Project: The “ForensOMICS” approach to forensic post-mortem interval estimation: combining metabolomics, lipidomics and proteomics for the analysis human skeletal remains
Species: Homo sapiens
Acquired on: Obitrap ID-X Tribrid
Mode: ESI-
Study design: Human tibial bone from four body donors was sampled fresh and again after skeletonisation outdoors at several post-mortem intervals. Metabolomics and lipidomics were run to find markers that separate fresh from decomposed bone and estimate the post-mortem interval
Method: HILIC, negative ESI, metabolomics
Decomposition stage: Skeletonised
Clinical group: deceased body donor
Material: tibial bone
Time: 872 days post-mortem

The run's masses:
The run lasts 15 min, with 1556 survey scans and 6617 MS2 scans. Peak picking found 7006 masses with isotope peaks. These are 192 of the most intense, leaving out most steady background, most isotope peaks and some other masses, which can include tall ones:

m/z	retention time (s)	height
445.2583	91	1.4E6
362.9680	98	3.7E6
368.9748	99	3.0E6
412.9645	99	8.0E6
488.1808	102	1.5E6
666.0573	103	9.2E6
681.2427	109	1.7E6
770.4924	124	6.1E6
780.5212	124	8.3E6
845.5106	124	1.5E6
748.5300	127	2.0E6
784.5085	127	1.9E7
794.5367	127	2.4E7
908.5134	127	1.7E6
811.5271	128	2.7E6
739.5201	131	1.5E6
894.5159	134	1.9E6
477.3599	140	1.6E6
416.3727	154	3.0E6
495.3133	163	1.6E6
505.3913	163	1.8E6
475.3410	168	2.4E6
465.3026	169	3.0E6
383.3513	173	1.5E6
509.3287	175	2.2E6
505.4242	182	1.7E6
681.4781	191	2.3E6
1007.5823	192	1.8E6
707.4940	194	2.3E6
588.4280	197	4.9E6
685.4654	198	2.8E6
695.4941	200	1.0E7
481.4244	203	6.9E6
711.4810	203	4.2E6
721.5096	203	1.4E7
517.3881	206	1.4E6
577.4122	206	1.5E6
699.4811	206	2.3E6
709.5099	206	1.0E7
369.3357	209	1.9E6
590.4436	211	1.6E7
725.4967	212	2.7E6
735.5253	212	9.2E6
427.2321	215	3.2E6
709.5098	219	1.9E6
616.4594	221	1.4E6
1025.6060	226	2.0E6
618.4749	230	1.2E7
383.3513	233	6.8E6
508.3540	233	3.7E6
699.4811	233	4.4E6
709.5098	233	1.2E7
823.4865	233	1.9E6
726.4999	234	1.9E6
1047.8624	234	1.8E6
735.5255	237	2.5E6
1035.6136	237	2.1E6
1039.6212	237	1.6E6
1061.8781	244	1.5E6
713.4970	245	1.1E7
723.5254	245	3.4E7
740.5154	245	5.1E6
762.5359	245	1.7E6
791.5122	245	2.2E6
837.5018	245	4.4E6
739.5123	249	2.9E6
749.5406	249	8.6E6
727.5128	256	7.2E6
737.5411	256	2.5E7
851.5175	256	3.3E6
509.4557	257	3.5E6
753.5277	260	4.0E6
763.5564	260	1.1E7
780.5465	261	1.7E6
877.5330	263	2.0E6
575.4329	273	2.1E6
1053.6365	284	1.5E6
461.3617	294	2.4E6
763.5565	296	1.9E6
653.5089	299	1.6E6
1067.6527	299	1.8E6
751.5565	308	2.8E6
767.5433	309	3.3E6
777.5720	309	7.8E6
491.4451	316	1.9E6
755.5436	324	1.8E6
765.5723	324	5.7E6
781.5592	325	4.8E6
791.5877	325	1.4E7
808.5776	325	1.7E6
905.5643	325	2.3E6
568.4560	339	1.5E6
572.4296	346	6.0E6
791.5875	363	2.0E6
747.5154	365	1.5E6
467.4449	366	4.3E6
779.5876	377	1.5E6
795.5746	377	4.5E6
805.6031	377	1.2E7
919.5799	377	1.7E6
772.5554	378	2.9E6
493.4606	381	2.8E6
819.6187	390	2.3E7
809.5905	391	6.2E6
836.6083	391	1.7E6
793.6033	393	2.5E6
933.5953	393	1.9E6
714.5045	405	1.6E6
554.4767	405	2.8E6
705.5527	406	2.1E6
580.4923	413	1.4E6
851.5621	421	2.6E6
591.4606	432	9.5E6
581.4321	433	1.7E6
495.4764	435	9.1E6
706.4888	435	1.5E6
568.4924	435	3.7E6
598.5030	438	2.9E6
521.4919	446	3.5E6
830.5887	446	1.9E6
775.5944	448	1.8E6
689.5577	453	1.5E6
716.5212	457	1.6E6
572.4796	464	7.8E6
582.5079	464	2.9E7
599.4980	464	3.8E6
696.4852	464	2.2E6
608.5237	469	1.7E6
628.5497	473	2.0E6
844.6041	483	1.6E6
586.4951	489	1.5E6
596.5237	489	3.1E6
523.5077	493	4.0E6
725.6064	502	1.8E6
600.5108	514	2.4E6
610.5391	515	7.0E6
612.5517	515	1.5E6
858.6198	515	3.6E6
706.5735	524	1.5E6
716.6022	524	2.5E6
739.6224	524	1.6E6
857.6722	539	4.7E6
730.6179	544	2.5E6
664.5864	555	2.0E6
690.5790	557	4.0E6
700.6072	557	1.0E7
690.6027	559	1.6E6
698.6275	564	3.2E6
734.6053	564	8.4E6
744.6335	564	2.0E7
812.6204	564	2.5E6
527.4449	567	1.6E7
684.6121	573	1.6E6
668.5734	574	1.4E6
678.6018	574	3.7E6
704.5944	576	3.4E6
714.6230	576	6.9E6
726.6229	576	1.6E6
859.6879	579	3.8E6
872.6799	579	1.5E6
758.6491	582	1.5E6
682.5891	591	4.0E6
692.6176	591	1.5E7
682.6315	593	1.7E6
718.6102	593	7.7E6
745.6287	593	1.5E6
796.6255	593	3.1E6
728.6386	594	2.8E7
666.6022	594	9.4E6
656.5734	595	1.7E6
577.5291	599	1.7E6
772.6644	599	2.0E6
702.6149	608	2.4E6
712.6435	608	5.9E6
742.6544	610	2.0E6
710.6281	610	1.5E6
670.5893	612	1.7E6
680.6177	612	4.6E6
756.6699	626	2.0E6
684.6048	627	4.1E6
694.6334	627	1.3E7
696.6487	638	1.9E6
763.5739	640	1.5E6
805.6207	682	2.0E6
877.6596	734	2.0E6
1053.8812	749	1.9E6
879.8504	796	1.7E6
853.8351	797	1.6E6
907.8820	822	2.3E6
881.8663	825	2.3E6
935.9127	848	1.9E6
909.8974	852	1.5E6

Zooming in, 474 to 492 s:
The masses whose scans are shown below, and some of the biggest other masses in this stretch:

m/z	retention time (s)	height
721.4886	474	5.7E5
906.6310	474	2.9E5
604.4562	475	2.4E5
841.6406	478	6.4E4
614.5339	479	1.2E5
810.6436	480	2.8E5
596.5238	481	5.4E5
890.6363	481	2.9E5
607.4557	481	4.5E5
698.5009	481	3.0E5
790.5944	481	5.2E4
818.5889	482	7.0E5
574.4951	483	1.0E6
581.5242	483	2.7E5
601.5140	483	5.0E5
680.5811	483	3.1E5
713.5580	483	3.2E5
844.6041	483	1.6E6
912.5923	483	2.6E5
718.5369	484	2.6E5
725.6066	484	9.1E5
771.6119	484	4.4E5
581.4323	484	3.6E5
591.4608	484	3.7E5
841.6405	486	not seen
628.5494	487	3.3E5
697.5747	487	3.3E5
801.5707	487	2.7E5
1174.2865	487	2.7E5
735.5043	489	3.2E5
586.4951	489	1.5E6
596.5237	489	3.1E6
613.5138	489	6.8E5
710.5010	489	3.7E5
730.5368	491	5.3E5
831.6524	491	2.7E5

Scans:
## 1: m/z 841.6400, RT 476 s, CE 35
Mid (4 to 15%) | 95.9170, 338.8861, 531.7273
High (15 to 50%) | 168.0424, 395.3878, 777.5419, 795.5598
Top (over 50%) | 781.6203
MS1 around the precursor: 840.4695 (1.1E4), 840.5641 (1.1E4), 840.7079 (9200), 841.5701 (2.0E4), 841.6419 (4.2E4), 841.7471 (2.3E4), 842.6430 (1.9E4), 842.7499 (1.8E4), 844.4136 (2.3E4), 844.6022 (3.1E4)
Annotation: [M+HCOO]- of SM 41:3;O2, C46H89N2O6P.
Assigned peaks:
168.0424 C4H11NO4P-
395.3878 C26H51O2-
781.6203 C45H86N2O6P-

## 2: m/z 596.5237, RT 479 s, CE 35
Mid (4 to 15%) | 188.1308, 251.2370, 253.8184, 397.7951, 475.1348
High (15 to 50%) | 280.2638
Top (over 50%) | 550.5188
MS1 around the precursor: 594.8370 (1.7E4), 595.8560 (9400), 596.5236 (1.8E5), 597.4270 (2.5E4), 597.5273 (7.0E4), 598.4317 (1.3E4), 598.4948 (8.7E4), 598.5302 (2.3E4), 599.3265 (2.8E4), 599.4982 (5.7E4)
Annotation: Ion formula C36H70NO5-; adduct and structure open. Class: Sphingolipids.
Assigned peaks:
251.2370 C17H31O-
280.2638 C18H34NO-
550.5188 C35H68NO3-

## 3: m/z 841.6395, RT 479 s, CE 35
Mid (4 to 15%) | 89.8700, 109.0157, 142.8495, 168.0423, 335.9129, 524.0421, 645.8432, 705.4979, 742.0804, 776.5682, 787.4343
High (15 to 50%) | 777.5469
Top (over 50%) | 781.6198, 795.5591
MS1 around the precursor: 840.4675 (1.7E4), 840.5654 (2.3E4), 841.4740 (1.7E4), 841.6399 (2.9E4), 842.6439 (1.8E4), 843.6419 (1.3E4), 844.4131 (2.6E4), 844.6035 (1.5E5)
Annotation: The ion is best explained as C47H90N2O8P-.
Assigned peaks:
168.0423 C4H11NO4P-
781.6198 C45H86N2O6P-

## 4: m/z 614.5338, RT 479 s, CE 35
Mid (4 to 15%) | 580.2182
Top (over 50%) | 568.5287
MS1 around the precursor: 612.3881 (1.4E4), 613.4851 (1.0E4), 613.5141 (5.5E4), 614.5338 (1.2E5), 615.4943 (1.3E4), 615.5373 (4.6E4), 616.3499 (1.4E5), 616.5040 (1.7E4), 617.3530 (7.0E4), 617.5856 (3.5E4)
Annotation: Ion formula C36H72NO6-; adduct and structure open.
Assigned peaks:
568.5287 C35H70NO4-

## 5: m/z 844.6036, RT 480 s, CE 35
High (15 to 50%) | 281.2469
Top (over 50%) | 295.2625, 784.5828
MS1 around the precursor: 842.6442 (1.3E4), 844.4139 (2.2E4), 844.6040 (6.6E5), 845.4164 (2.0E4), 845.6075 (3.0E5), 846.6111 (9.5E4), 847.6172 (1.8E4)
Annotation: phosphatidylcholine; PC 18:1_19:1; C45H86NO8P; [M+HCOO]-. Chain lengths come from the fragments; sn-positions and double-bond positions are open.
Assigned peaks:
281.2469 C18H33O2-
295.2625 C19H35O2-
784.5828 C44H83NO8P-

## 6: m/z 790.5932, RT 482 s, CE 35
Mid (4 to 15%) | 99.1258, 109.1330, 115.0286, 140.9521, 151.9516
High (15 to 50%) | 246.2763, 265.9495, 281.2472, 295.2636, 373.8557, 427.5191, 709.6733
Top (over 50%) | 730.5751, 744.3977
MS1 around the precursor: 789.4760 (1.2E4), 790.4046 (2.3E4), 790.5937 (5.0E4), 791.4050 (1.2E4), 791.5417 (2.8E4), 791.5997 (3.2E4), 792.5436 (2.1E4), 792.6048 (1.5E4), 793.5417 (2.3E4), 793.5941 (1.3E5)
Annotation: Best ion formula, uncertain: C43H85NO9P-. Some main peaks are unassigned, so the spectrum may be mixed.

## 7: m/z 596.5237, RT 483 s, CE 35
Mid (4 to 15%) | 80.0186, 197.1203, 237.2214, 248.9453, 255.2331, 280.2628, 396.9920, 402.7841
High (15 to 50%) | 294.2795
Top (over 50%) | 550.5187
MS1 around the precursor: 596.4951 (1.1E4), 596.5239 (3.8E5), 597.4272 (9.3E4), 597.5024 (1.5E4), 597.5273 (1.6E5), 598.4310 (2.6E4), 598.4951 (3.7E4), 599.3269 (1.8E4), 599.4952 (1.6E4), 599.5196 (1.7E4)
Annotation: Ion formula C36H70NO5-; adduct and structure open. Class: Sphingolipids.
Assigned peaks:
237.2214 C16H29O-
280.2628 C18H34NO-
294.2795 C19H36NO-
550.5187 C35H68NO3-

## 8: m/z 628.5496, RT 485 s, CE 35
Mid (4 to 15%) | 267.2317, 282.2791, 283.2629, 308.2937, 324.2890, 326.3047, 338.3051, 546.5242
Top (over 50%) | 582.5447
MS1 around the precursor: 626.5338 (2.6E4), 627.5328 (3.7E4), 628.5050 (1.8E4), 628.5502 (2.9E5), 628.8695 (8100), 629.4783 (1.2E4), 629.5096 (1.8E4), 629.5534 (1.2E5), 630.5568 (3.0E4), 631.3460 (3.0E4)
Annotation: Ion formula C37H74NO6-; adduct and structure open. Class: Sphingolipids.
Assigned peaks:
267.2317 C17H31O2-
282.2791 C18H36NO-
283.2629 C18H35O2-
308.2937 C20H38NO-
324.2890 C20H38NO2-
326.3047 C20H40NO2-
338.3051 C21H40NO2-
546.5242 C36H68NO2-
582.5447 C36H72NO4-

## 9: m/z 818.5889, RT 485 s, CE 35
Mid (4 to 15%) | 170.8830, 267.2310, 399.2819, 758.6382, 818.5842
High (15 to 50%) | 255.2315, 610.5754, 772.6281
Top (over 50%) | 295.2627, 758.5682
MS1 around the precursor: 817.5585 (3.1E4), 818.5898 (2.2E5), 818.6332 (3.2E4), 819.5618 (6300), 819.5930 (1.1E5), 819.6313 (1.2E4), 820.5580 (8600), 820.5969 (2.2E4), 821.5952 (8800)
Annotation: phosphatidylcholine; PC 16:0_19:1; C43H84NO8P; [M+HCOO]-. Double-bond positions are not determined.
Assigned peaks:
255.2315 C16H31O2-
267.2310 C17H31O2-
295.2627 C19H35O2-
610.5754 C38H76NO4-
758.5682 C42H81NO8P-
818.5842 C44H85NO10P- precursor

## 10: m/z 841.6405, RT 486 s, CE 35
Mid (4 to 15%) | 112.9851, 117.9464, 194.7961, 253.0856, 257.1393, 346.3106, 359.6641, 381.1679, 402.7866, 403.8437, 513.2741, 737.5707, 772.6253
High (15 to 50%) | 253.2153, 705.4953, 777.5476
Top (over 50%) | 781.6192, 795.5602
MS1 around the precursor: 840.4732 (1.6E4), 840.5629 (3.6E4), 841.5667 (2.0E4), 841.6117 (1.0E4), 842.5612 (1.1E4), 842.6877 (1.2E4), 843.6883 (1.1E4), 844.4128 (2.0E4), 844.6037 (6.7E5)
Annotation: Ion formula C47H90N2O8P-; adduct and structure open. This scan alone may not settle the call. Some main peaks are unassigned, so the spectrum may be mixed.

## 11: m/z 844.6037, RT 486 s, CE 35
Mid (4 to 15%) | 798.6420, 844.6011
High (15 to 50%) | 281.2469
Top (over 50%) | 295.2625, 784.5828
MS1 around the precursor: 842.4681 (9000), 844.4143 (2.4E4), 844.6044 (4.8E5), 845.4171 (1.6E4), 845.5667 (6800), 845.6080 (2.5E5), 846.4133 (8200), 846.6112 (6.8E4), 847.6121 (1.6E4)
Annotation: Fragments are those of a phosphatidylcholine. Mass fits PC 18:1_19:1, C45H86NO8P, as [M+HCOO]-.
Assigned peaks:
281.2469 C18H33O2-
295.2625 C19H35O2-
784.5828 C44H83NO8P-
844.6011 C46H87NO10P- precursor

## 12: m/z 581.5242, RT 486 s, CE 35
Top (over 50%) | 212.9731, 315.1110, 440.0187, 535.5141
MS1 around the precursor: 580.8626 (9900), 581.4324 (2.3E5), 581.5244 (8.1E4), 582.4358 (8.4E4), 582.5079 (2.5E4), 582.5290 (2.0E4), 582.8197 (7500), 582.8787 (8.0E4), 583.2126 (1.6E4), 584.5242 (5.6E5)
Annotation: Ion formula C35H69N2O4-; adduct and structure open. This scan alone may not settle the call. The spectrum may be mixed.

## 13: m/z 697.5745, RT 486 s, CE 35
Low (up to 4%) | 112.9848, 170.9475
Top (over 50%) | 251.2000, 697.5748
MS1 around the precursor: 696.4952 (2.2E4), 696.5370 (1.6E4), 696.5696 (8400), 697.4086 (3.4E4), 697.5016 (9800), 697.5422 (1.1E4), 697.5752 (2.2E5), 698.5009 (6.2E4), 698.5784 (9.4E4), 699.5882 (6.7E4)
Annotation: Formula candidates: C45H77O5-, score 0.52. Top candidate: [M-H]- of C45H78O5. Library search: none.

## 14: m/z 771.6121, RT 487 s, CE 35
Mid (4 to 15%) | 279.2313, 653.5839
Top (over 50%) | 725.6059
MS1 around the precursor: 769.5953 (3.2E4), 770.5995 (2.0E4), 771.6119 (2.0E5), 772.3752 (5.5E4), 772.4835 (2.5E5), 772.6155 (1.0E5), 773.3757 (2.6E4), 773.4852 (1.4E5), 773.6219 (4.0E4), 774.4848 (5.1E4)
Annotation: Best ion formula, uncertain: C48H83O7-. Another ion of the same compound would help confirm this.
Assigned peaks:
279.2313 C18H31O2-
653.5839 C44H77O3-
725.6059 C47H81O5-

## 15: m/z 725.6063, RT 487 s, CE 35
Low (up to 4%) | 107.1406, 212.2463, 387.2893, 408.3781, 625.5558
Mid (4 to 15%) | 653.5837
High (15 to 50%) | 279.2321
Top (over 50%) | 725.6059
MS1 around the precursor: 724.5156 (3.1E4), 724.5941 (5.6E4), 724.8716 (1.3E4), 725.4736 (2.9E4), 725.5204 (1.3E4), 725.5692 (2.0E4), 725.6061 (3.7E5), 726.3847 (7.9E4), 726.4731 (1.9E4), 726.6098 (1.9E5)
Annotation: Best ion formula, uncertain: C47H81O5-.
Assigned peaks:
279.2321 C18H31O2-
387.2893 C25H39O3-
653.5837 C44H77O3-
725.6059 C47H81O5- precursor

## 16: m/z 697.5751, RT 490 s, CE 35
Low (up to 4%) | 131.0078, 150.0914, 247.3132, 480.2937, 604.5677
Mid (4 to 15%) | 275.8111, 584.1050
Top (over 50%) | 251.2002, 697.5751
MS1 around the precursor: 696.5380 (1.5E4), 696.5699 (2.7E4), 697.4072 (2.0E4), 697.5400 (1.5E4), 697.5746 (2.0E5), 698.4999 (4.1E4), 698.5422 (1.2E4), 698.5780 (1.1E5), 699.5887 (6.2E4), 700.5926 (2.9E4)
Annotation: Best ion formula, uncertain: C45H77O5-.
Assigned peaks:
251.2002 C16H27O2-
697.5751 C45H77O5- precursor

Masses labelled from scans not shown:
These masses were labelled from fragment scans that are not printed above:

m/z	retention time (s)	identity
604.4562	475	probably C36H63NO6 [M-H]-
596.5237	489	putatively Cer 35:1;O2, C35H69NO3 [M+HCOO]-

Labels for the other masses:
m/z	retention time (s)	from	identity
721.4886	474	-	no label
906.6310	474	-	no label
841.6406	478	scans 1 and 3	SM 41:3;O2, C46H89N2O6P [M+HCOO]-
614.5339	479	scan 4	C36H72NO6-
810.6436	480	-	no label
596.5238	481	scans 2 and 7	C36H70NO5-
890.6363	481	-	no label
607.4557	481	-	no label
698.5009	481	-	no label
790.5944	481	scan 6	tentatively C43H85NO9P- (the spectrum may be mixed)
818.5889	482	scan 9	PC 16:0_19:1, C43H84NO8P [M+HCOO]-
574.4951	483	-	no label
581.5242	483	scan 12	probably C35H69N2O4- (the spectrum may be mixed)
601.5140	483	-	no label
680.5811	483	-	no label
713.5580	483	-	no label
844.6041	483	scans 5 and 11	PC 18:1_19:1, C45H86NO8P [M+HCOO]-
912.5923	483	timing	probably [M+HCOO+HCOONa]- of the molecule that gives 844.6041 (PC 18:1_19:1)
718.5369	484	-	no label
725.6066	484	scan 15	tentatively C47H81O5-
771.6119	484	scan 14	tentatively C48H83O7-
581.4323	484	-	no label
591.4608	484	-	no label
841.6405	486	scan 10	probably C47H90N2O8P- (the spectrum may be mixed) (not in the survey scan, so doubtful)
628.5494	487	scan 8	C37H74NO6-
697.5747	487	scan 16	tentatively C45H77O5-
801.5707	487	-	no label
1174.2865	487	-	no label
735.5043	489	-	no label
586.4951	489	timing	probably [M+Cl]- of the molecule that gives 596.5237 (putatively Cer 35:1;O2)
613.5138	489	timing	probably [M+NO3]- of the molecule that gives 596.5237 (putatively Cer 35:1;O2)
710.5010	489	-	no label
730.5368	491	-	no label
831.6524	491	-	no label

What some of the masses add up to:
- At 483 s, 2 masses probably come from one molecule, PC 18:1_19:1 (C45H86NO8P): 844.6041 [M+HCOO]- and 912.5923 [M+HCOO+HCOONa]-.
- At 489 s, 3 masses probably come from one molecule, putatively Cer 35:1;O2 (C35H69NO3): 596.5237 [M+HCOO]-, 586.4951 [M+Cl]- and 613.5138 [M+NO3]-.